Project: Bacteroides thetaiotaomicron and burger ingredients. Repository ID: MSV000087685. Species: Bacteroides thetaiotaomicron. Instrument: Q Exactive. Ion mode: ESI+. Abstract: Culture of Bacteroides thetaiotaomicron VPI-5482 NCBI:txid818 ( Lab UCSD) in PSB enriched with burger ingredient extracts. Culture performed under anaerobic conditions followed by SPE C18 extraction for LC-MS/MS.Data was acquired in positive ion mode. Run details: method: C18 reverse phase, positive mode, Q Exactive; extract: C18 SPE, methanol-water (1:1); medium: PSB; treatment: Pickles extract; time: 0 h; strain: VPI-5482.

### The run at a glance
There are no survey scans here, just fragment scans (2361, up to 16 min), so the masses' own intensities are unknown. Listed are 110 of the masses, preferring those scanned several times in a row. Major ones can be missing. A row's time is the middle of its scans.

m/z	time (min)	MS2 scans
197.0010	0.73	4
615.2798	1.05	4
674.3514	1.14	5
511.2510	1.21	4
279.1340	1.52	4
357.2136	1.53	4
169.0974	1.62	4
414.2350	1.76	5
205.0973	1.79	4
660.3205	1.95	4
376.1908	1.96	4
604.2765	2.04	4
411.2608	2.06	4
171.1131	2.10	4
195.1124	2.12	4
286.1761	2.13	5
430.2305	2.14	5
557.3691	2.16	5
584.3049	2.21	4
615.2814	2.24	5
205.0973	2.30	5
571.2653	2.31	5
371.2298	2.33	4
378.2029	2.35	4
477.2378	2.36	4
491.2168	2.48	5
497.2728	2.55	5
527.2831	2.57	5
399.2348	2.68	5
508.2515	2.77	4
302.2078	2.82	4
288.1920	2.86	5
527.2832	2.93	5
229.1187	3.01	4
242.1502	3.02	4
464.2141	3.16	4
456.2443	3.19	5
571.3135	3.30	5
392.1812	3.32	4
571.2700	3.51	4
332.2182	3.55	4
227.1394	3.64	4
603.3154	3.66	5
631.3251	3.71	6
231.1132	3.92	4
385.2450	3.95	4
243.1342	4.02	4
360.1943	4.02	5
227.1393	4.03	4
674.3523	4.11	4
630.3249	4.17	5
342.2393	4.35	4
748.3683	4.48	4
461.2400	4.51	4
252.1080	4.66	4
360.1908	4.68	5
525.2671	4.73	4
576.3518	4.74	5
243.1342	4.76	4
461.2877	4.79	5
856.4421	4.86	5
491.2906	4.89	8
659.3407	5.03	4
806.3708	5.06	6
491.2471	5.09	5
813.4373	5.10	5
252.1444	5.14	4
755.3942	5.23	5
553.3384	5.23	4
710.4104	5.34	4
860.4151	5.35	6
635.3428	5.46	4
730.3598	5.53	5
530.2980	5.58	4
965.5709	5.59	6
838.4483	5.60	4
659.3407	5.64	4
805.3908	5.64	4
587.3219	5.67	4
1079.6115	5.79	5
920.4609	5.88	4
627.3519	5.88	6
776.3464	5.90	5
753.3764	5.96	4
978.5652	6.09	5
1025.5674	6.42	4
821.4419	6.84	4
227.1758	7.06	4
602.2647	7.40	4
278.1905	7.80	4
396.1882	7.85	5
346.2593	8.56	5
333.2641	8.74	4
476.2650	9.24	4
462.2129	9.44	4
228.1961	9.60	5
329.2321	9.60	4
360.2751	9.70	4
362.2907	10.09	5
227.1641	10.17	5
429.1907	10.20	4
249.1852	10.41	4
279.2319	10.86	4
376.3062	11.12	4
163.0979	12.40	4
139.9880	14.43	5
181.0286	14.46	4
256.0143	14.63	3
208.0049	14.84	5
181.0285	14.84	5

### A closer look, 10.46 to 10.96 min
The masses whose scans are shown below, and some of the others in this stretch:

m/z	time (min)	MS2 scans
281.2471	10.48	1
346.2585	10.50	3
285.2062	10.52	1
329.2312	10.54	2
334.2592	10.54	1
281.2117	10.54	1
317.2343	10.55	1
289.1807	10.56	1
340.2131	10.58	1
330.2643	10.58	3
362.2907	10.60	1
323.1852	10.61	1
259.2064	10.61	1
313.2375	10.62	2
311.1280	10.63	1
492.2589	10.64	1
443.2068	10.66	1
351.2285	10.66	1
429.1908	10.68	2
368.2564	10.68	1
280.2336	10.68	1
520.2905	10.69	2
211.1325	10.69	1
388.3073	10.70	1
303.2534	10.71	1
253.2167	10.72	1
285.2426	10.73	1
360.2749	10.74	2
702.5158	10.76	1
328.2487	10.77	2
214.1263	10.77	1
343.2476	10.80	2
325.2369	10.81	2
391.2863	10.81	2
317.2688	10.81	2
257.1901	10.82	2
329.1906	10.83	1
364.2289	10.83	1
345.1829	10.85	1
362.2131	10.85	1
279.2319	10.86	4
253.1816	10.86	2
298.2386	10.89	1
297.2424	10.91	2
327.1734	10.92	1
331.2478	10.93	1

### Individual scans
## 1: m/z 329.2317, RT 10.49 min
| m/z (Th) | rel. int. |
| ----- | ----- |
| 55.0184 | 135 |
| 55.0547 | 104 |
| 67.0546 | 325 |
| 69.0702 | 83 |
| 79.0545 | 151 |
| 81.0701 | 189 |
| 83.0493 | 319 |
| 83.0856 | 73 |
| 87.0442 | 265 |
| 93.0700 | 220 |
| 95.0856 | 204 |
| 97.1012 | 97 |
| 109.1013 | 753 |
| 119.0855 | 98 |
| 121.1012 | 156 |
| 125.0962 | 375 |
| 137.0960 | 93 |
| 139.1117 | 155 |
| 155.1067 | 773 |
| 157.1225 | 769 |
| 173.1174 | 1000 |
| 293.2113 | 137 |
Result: C18H33O5+; most likely C18H32O5 as [M+H]+. No structure assigned. Confidence 0.82.
Annotated peaks:
293.2113: C18H29O3+ (2 H2O lost)
173.1174: C9H17O3+
157.1225: C9H17O2+
155.1067: C9H15O2+
139.1117: C9H15O+
137.0960: C9H13O+
125.0962: C8H13O+
121.1012: C9H13+
119.0855: C9H11+
109.1013: C8H13+
97.1012: C7H13+
95.0856: C7H11+
93.0700: C7H9+
87.0442: C4H7O2+
83.0856: C6H11+
83.0493: C5H7O+
81.0701: C6H9+
79.0545: C6H7+
69.0702: C5H9+
67.0546: C5H7+
55.0547: C4H7+
55.0184: C3H3O+

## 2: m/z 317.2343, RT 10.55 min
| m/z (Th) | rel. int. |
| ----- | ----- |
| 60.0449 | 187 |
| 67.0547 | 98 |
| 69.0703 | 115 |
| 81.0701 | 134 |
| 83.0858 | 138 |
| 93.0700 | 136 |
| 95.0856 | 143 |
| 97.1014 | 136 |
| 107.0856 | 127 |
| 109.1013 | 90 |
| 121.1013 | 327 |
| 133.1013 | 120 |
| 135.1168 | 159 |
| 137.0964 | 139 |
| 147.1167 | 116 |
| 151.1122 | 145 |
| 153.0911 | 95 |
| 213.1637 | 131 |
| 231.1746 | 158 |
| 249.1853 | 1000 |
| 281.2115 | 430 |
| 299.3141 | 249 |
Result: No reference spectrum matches. No confident formula. Low-mass fragments fit 109.1013 C8H13+, 107.0856 C8H11+, 97.1014 C7H13+, 95.0856 C7H11+, 93.0700 C7H9+, 83.0858 C6H11+, 81.0701 C6H9+, 69.0703 C5H9+, 67.0547 C5H7+, 60.0449 C2H6NO+.

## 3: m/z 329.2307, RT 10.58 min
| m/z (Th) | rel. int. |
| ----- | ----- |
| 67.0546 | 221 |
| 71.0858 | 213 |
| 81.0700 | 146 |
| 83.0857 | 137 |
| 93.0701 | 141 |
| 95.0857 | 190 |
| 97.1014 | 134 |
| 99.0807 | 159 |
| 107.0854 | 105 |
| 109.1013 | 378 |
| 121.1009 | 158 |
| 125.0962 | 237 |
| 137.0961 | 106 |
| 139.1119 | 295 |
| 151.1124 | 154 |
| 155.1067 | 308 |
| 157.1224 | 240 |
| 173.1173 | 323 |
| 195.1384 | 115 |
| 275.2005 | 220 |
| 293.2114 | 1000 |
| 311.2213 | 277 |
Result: C18H33O5+; most likely C18H32O5 as [M+H]+. No structure assigned. Confidence 0.78.
Annotated peaks:
311.2213: C18H31O4+ (H2O lost)
293.2114: C18H29O3+ (2 H2O lost)
275.2005: C18H27O2+ (3 H2O lost)
195.1384: C12H19O2+
173.1173: C9H17O3+
157.1224: C9H17O2+
155.1067: C9H15O2+
151.1124: C10H15O+
139.1119: C9H15O+
137.0961: C9H13O+
125.0962: C8H13O+
121.1009: C9H13+
109.1013: C8H13+
107.0854: C8H11+
99.0807: C6H11O+
97.1014: C7H13+
95.0857: C7H11+
93.0701: C7H9+
83.0857: C6H11+
81.0700: C6H9+
71.0858: C5H11+
67.0546: C5H7+

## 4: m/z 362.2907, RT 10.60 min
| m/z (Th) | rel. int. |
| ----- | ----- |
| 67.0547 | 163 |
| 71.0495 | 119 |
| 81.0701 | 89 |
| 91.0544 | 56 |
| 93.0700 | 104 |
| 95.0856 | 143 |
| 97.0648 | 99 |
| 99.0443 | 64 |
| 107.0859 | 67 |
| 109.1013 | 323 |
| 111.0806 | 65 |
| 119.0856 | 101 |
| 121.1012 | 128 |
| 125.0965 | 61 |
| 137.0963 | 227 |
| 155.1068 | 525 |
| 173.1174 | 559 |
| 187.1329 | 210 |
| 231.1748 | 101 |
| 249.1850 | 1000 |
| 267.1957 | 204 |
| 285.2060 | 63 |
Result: Best ion formula, uncertain: C19H40NO5+. Confidence 0.77.
Annotated peaks:
285.2060: C16H29O4+
267.1957: C16H27O3+
249.1850: C16H25O2+
231.1748: C16H23O+
187.1329: C10H19O3+
173.1174: C9H17O3+
155.1068: C9H15O2+
137.0963: C9H13O+
125.0965: C8H13O+
121.1012: C9H13+
119.0856: C9H11+
111.0806: C7H11O+
109.1013: C8H13+
107.0859: C8H11+
99.0443: C5H7O2+
97.0648: C6H9O+
95.0856: C7H11+
93.0700: C7H9+
91.0544: C7H7+
81.0701: C6H9+
71.0495: C4H7O+
67.0547: C5H7+

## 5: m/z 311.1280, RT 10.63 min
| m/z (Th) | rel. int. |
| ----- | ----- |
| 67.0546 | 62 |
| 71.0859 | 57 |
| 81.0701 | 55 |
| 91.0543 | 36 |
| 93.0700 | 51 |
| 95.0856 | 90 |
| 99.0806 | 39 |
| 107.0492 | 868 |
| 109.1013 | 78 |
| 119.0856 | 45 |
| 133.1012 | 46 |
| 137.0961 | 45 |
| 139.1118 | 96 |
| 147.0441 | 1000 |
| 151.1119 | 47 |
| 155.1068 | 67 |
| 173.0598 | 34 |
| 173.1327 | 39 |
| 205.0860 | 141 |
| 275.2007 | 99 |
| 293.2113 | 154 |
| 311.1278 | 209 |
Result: C19H19O4+; most likely C19H18O4 as [M+H]+. No structure assigned. Confidence 0.82.
Possible structures for C19H18O4 [M+H]+ (probability):
5-hydroxy-1,7-bis(4-hydroxyphenyl)hepta-4,6-dien-3-one, O=C(C=C(O)C=Cc1ccc(O)cc1)CCc1ccc(O)cc1: 0.42
not listed: 0.58
Annotated peaks:
311.1278: precursor
205.0860: C12H13O3+
147.0441: C9H7O2+
137.0961: C9H13O+
133.1012: C10H13+
119.0856: C9H11+
109.1013: C8H13+
107.0492: C7H7O+
95.0856: C7H11+
93.0700: C7H9+
81.0701: C6H9+
71.0859: C5H11+
67.0546: C5H7+

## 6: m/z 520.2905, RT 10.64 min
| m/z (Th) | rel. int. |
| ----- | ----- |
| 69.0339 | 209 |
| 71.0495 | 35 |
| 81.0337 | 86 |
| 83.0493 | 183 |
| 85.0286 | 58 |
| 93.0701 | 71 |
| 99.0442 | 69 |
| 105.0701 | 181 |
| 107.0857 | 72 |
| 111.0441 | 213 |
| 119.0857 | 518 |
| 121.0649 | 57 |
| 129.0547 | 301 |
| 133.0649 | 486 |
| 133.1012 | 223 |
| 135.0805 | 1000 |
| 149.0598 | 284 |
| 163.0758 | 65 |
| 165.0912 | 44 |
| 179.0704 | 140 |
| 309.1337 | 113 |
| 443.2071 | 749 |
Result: C28H42NO8+; most likely C28H38O8 as [M+NH4]+. No structure assigned. Confidence 0.76.
Annotated peaks:
443.2071: C25H31O7+
309.1337: C16H21O6+
179.0704: C10H11O3+
165.0912: C10H13O2+
163.0758: C10H11O2+
149.0598: C9H9O2+
135.0805: C9H11O+
133.1012: C10H13+
133.0649: C9H9O+
129.0547: C6H9O3+
121.0649: C8H9O+
119.0857: C9H11+
111.0441: C6H7O2+
107.0857: C8H11+
105.0701: C8H9+
99.0442: C5H7O2+
93.0701: C7H9+
85.0286: C4H5O2+
83.0493: C5H7O+
81.0337: C5H5O+
69.0339: C4H5O+

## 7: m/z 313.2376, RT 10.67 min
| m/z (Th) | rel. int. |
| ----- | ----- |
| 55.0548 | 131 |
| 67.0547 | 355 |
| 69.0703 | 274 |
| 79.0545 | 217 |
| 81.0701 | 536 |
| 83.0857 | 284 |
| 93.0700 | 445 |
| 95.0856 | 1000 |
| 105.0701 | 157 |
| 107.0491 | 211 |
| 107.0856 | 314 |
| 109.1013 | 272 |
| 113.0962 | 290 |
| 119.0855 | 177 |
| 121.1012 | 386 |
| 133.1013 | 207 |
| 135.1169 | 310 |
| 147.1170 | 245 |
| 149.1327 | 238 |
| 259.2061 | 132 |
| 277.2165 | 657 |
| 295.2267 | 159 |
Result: A weak lead: FA 18:1;O3, C18H34O5, [M+H-H2O]+. Confidence 0.51.
Annotated peaks:
295.2267: C18H31O3+ (H2O lost)
277.2165: C18H29O2+ (2 H2O lost)
259.2061: C18H27O+ (3 H2O lost)
149.1327: C11H17+
147.1170: C11H15+
135.1169: C10H15+
133.1013: C10H13+
121.1012: C9H13+
119.0855: C9H11+
113.0962: C7H13O+
109.1013: C8H13+
107.0856: C8H11+
107.0491: C7H7O+
105.0701: C8H9+
95.0856: C7H11+
93.0700: C7H9+
83.0857: C6H11+
81.0701: C6H9+
79.0545: C6H7+
69.0703: C5H9+
67.0547: C5H7+
55.0548: C4H7+

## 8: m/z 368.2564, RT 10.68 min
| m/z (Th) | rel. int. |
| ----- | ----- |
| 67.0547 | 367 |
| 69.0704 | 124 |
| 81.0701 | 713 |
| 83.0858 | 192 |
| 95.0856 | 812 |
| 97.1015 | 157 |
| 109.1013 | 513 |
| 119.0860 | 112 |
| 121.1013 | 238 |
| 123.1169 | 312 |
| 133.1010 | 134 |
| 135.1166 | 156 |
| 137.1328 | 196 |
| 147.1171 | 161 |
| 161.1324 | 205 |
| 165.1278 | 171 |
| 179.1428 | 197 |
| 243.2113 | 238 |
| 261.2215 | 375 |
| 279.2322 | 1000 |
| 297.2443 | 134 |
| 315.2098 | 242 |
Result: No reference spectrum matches. No confident formula. Low-mass fragments fit 165.1278 C11H17O+, 161.1324 C12H17+, 147.1171 C11H15+, 137.1328 C10H17+, 135.1166 C10H15+, 133.1010 C10H13+, 123.1169 C9H15+, 121.1013 C9H13+, 119.0860 C9H11+, 109.1013 C8H13+, 97.1015 C7H13+, 95.0856 C7H11+, 83.0858 C6H11+, 81.0701 C6H9+, 69.0704 C5H9+, 67.0547 C5H7+.

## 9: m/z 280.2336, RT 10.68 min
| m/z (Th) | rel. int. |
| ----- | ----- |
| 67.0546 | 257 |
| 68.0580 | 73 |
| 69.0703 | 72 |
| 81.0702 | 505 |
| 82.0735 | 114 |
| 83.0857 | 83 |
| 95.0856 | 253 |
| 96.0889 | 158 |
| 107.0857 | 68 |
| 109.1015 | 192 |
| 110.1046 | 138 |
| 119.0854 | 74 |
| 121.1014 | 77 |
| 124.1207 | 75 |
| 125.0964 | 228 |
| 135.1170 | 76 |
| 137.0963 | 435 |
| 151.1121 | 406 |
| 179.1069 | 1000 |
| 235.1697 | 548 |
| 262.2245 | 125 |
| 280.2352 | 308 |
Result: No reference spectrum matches. No confident formula. Low-mass fragments fit 69.0703 C5H9+, 67.0546 C5H7+.

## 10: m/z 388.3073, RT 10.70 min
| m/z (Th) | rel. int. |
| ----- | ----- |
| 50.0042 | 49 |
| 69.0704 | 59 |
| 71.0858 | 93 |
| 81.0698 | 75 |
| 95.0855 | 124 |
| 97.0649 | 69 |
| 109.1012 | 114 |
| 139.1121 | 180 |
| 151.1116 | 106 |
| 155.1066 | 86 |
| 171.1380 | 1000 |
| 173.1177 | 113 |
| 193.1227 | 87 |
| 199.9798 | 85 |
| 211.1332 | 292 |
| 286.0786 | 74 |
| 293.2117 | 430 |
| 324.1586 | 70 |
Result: C21H42NO5+; most likely C21H38O5 as [M+NH4]+. No structure assigned. Confidence 0.79.
Annotated peaks:
293.2117: C18H29O3+
211.1332: C12H19O3+
193.1227: C12H17O2+
173.1177: C9H17O3+
171.1380: C10H19O2+
155.1066: C9H15O2+
151.1116: C10H15O+
139.1121: C9H15O+
109.1012: C8H13+
97.0649: C6H9O+
95.0855: C7H11+
81.0698: C6H9+
71.0858: C5H11+
69.0704: C5H9+

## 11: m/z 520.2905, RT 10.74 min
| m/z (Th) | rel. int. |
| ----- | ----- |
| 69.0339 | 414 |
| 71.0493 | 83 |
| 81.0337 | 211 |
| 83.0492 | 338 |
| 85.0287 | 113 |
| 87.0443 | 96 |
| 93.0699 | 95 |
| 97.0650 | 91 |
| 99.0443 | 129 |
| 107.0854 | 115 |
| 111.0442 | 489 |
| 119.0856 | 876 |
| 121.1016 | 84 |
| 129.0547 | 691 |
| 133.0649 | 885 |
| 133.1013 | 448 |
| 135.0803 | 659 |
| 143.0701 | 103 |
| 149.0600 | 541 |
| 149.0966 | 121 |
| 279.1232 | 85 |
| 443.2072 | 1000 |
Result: C28H42NO8+; most likely C28H38O8 as [M+NH4]+. No structure assigned. Confidence 0.76.
Annotated peaks:
443.2072: C25H31O7+
279.1232: C15H19O5+
149.0966: C10H13O+
149.0600: C9H9O2+
143.0701: C7H11O3+
135.0803: C9H11O+
133.1013: C10H13+
133.0649: C9H9O+
129.0547: C6H9O3+
121.1016: C9H13+
119.0856: C9H11+
111.0442: C6H7O2+
107.0854: C8H11+
99.0443: C5H7O2+
97.0650: C6H9O+
93.0699: C7H9+
87.0443: C4H7O2+
85.0287: C4H5O2+
83.0492: C5H7O+
81.0337: C5H5O+
71.0493: C4H7O+
69.0339: C4H5O+

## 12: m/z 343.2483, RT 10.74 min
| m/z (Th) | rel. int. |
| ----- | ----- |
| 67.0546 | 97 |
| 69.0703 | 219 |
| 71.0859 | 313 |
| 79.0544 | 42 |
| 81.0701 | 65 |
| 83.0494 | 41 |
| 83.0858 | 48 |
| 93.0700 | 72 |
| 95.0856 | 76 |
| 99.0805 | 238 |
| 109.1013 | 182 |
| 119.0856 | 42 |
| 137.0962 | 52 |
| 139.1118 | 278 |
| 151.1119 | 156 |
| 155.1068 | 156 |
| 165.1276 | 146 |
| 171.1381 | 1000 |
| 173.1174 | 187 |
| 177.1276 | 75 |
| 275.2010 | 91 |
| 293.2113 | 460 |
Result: A weak lead: FA 18:2;O3 methyl ester, C19H34O5, [M+H]+. Confidence 0.59.
Annotated peaks:
293.2113: C18H29O3+
275.2010: C18H27O2+
177.1276: C12H17O+
173.1174: C9H17O3+
171.1381: C10H19O2+
165.1276: C11H17O+
155.1068: C9H15O2+
151.1119: C10H15O+
139.1118: C9H15O+
137.0962: C9H13O+
119.0856: C9H11+
109.1013: C8H13+
99.0805: C6H11O+
95.0856: C7H11+
93.0700: C7H9+
83.0858: C6H11+
83.0494: C5H7O+
81.0701: C6H9+
79.0544: C6H7+
71.0859: C5H11+
69.0703: C5H9+
67.0546: C5H7+

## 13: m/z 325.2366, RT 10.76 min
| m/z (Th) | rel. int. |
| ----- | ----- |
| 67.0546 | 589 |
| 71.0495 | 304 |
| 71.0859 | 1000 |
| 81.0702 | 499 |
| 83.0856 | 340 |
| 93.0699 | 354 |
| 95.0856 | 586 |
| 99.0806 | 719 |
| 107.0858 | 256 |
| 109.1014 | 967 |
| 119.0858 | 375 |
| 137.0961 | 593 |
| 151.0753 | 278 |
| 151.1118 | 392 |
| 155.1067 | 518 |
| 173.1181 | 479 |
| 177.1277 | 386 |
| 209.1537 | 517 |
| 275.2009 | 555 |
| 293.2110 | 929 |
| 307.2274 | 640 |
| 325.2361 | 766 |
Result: Comes out with scan 12, and together they fit one molecule, C19H34O5, as [M+H]+ there and [M+H-H2O]+ here. From this scan alone: A weak lead: FA 18:3;O2 methyl ester, C19H32O4, [M+H]+. Confidence 0.51.
Annotated peaks:
325.2361: precursor
307.2274: C19H31O3+ (H2O lost)
293.2110: C18H29O3+ (CH4O lost)
275.2009: C18H27O2+
209.1537: C13H21O2+
177.1277: C12H17O+
173.1181: C9H17O3+
155.1067: C9H15O2+
151.1118: C10H15O+
151.0753: C9H11O2+
137.0961: C9H13O+
119.0858: C9H11+
109.1014: C8H13+
107.0858: C8H11+
99.0806: C6H11O+
95.0856: C7H11+
93.0699: C7H9+
83.0856: C6H11+
81.0702: C6H9+
71.0859: C5H11+
71.0495: C4H7O+
67.0546: C5H7+

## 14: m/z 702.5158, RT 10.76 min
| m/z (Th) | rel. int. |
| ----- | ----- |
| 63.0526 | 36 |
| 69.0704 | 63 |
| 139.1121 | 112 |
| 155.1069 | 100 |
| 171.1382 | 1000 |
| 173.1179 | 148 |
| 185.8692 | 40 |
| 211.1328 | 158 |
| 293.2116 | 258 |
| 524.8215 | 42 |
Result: Elutes with scan 12, and the two masses fit one molecule, C19H34O5, as [M+H]+ there and [2M+NH4]+ here. A weak lead: FA 18:2;O3 methyl ester, C19H34O5, [2M+NH4]+. Another ion of the same compound would help confirm this. Confidence 0.55.
Annotated peaks:
293.2116: C18H29O3+
211.1328: C12H19O3+
173.1179: C9H17O3+
171.1382: C10H19O2+
155.1069: C9H15O2+
139.1121: C9H15O+
69.0704: C5H9+

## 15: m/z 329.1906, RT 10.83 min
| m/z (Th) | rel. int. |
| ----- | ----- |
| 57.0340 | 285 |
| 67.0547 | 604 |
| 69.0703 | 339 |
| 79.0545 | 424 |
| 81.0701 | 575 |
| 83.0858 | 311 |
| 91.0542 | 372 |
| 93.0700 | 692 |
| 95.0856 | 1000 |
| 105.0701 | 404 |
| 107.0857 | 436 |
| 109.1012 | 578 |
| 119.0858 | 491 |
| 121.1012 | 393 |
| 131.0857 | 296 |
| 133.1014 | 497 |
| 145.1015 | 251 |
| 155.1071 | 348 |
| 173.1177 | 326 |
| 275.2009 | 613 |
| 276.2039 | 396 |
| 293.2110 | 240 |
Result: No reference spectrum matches. No confident formula. Low-mass fragments fit 173.1177 C9H17O3+, 155.1071 C9H15O2+, 145.1015 C11H13+, 133.1014 C10H13+, 131.0857 C10H11+, 121.1012 C9H13+, 119.0858 C9H11+, 109.1012 C8H13+, 107.0857 C8H11+, 105.0701 C8H9+, 95.0856 C7H11+, 93.0700 C7H9+, 91.0542 C7H7+, 83.0858 C6H11+, 81.0701 C6H9+, 79.0545 C6H7+, 69.0703 C5H9+, 67.0547 C5H7+, 57.0340 C3H5O+. Commonly read as 91.0542 (benzyl or tropylium), though other structures fit.

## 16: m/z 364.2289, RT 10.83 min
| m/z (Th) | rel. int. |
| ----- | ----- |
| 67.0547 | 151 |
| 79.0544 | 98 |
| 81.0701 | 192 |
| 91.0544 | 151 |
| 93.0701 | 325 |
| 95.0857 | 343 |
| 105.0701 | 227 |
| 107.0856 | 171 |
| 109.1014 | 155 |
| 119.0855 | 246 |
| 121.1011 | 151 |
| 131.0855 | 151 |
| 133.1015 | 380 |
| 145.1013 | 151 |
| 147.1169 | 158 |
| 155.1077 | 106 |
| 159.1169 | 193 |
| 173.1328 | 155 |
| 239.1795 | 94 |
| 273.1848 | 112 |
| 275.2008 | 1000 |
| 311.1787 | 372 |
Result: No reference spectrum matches. No confident formula. Low-mass fragments fit 173.1328 C13H17+, 159.1169 C12H15+, 147.1169 C11H15+, 145.1013 C11H13+, 133.1015 C10H13+, 131.0855 C10H11+, 121.1011 C9H13+, 119.0855 C9H11+, 109.1014 C8H13+, 107.0856 C8H11+, 105.0701 C8H9+, 95.0857 C7H11+, 93.0701 C7H9+, 91.0544 C7H7+, 81.0701 C6H9+, 79.0544 C6H7+, 67.0547 C5H7+. Commonly read as 91.0544 (benzyl or tropylium), though other structures fit.

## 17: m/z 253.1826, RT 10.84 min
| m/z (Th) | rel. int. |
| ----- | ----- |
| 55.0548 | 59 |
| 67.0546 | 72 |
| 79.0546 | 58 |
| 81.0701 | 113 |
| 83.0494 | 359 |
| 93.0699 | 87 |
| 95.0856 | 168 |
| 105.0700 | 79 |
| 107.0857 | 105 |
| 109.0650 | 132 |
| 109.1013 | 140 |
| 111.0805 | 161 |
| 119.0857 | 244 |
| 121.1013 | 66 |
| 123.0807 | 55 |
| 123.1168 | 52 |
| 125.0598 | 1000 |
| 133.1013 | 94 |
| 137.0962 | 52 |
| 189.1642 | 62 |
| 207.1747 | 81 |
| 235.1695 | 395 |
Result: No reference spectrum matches. No confident formula.

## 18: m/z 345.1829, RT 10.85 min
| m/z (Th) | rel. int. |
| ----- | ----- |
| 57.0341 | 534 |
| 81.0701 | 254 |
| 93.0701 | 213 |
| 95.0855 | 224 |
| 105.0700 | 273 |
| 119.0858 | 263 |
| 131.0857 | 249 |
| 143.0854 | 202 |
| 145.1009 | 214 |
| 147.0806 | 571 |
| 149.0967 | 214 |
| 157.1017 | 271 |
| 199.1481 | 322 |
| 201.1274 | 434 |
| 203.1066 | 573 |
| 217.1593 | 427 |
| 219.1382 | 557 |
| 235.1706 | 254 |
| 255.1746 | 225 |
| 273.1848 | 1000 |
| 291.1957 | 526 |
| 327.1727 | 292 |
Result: Best ion formula, uncertain: C18H30ClO4+. Another ion of the same compound would help confirm this. Confidence 0.68.
Annotated peaks:
327.1727: C18H28ClO3+ (H2O lost)
291.1957: C18H27O3+
273.1848: C18H25O2+
255.1746: C18H23O+
217.1593: C15H21O+
199.1481: C15H19+
157.1017: C12H13+
149.0967: C10H13O+
147.0806: C10H11O+
145.1009: C11H13+
143.0854: C11H11+
131.0857: C10H11+
119.0858: C9H11+
105.0700: C8H9+
95.0855: C7H11+
93.0701: C7H9+
81.0701: C6H9+
57.0341: C3H5O+

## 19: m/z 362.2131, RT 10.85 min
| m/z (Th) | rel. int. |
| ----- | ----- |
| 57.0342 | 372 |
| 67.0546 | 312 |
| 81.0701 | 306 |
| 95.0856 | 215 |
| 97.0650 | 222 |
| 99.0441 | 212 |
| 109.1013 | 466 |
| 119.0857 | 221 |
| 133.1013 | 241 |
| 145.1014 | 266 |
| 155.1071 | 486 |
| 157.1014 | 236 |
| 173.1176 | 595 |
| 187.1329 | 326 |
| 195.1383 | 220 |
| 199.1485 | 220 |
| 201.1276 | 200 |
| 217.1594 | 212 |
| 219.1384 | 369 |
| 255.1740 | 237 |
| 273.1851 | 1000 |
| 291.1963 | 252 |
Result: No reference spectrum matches. No confident formula. Low-mass fragments fit 173.1176 C9H17O3+, 157.1014 C12H13+, 155.1071 C9H15O2+, 145.1014 C11H13+, 133.1013 C10H13+, 119.0857 C9H11+, 109.1013 C8H13+, 99.0441 C5H7O2+, 97.0650 C6H9O+, 95.0856 C7H11+, 81.0701 C6H9+, 67.0546 C5H7+.

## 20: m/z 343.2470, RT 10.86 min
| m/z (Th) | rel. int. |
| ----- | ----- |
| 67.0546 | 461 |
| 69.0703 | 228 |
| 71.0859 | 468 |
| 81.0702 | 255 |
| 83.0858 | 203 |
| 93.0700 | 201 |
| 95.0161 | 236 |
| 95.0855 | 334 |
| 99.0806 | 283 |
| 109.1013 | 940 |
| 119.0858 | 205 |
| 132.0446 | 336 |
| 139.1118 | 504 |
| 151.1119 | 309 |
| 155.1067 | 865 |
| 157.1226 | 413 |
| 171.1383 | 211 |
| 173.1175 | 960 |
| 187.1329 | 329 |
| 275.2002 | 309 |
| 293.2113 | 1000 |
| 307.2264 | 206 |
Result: A weak lead: FA 18:2;O3 methyl ester, C19H34O5, [M+H]+. Confidence 0.50.
Annotated peaks:
307.2264: C19H31O3+ (2 H2O lost)
293.2113: C18H29O3+
275.2002: C18H27O2+
187.1329: C10H19O3+
173.1175: C9H17O3+
171.1383: C10H19O2+
157.1226: C9H17O2+
155.1067: C9H15O2+
151.1119: C10H15O+
139.1118: C9H15O+
119.0858: C9H11+
109.1013: C8H13+
99.0806: C6H11O+
95.0855: C7H11+
93.0700: C7H9+
83.0858: C6H11+
81.0702: C6H9+
71.0859: C5H11+
69.0703: C5H9+
67.0546: C5H7+

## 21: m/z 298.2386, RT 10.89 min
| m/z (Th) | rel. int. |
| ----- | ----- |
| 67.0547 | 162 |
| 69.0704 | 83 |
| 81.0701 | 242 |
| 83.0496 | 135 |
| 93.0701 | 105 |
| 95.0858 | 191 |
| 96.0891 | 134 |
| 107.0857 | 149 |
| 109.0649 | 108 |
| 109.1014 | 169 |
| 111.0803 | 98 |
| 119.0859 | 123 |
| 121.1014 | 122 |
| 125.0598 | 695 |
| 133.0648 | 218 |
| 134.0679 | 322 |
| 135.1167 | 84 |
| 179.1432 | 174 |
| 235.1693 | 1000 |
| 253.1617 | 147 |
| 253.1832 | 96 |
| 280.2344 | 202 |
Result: Best ion formula, uncertain: C17H32NO3+. Confidence 0.69.
Annotated peaks:
235.1693: C15H23O2+
179.1432: C12H19O+
135.1167: C10H15+
133.0648: C9H9O+
125.0598: C7H9O2+
121.1014: C9H13+
119.0859: C9H11+
111.0803: C7H11O+
109.1014: C8H13+
109.0649: C7H9O+
107.0857: C8H11+
95.0858: C7H11+
93.0701: C7H9+
83.0496: C5H7O+
81.0701: C6H9+
69.0704: C5H9+
67.0547: C5H7+

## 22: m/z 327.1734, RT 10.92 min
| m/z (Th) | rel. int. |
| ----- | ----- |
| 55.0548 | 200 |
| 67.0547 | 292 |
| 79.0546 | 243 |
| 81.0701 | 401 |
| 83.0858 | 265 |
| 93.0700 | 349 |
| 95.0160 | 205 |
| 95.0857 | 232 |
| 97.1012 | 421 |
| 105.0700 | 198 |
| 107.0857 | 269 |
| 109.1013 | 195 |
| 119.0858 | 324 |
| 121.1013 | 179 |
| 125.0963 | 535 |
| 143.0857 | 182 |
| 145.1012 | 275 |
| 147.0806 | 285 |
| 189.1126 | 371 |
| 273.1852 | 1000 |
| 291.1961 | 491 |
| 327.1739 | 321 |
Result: Best ion formula, uncertain: C18H28ClO3+. Confidence 0.78.
Annotated peaks:
327.1739: precursor
291.1961: C18H27O3+ (HCl lost)
273.1852: C18H25O2+
147.0806: C10H11O+
145.1012: C11H13+
143.0857: C11H11+
125.0963: C8H13O+
121.1013: C9H13+
119.0858: C9H11+
109.1013: C8H13+
107.0857: C8H11+
105.0700: C8H9+
97.1012: C7H13+
95.0857: C7H11+
93.0700: C7H9+
83.0858: C6H11+
81.0701: C6H9+
79.0546: C6H7+
67.0547: C5H7+
55.0548: C4H7+

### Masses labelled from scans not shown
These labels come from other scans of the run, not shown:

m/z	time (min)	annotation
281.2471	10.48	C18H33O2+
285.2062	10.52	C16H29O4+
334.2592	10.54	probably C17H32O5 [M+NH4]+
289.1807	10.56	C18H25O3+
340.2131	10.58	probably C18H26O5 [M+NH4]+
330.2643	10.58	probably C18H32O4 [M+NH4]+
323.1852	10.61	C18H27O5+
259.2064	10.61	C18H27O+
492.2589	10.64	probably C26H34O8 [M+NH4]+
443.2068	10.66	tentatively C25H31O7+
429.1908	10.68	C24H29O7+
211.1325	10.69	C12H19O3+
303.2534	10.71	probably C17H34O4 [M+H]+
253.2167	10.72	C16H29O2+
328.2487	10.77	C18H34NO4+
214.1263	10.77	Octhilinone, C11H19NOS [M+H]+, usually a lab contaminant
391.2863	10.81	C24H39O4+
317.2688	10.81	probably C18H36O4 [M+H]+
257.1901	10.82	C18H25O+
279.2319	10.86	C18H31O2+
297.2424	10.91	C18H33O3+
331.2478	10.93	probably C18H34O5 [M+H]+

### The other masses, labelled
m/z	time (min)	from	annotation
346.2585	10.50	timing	probably [M+NH4]+ of the molecule that gives 329.2312 (C18H32O5)
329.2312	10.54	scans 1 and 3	probably C18H32O5 [M+H]+
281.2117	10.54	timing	probably [M+H-2H2O]+ of the molecule that gives 334.2592 (C17H32O5)
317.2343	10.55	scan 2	unassigned
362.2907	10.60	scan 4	tentatively C19H40NO5+
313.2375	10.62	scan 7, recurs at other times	tentatively FA 18:1;O3, C18H34O5 [M+H-H2O]+ (perhaps background, or a peak's tail)
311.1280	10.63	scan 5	probably C19H18O4 [M+H]+
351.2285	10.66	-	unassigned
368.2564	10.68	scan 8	unassigned
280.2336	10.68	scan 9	unassigned
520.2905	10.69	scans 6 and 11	probably C28H38O8 [M+NH4]+
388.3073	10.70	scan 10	probably C21H38O5 [M+NH4]+
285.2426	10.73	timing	probably [M+H-H2O]+ of the molecule that gives 303.2534 (C17H34O4)
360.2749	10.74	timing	probably [M+NH4]+ of the molecule that gives 343.2476 (tentatively FA 18:2;O3 methyl ester)
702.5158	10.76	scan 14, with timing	probably [2M+NH4]+ of the molecule that gives 343.2476 (tentatively FA 18:2;O3 methyl ester)
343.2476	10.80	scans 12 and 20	tentatively FA 18:2;O3 methyl ester, C19H34O5 [M+H]+
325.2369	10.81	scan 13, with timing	tentatively FA 18:3;O2 methyl ester, C19H32O4 [M+H]+, though it may just be [M+H-H2O]+ of the molecule that gives 343.2476 (tentatively FA 18:2;O3 methyl ester)
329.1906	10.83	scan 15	unassigned
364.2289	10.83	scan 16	unassigned
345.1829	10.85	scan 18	tentatively C18H30ClO4+
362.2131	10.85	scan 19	unassigned
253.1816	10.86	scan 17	unassigned
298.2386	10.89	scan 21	tentatively C17H32NO3+
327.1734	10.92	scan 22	tentatively C18H28ClO3+

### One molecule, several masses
- At 10.54 min, 2 masses probably come from one molecule, C18H32O5: 329.2312 [M+H]+ and 346.2585 [M+NH4]+.
- At 10.54 min, 2 masses probably come from one molecule, C17H32O5: 334.2592 [M+NH4]+ and 281.2117 [M+H-2H2O]+.
- At 10.71 min, 2 masses probably come from one molecule, C17H34O4: 303.2534 [M+H]+ and 285.2426 [M+H-H2O]+.
- At 10.80 min, 3 masses probably come from one molecule, tentatively FA 18:2;O3 methyl ester (C19H34O5): 343.2476 [M+H]+, 360.2749 [M+NH4]+ and 702.5158 [2M+NH4]+.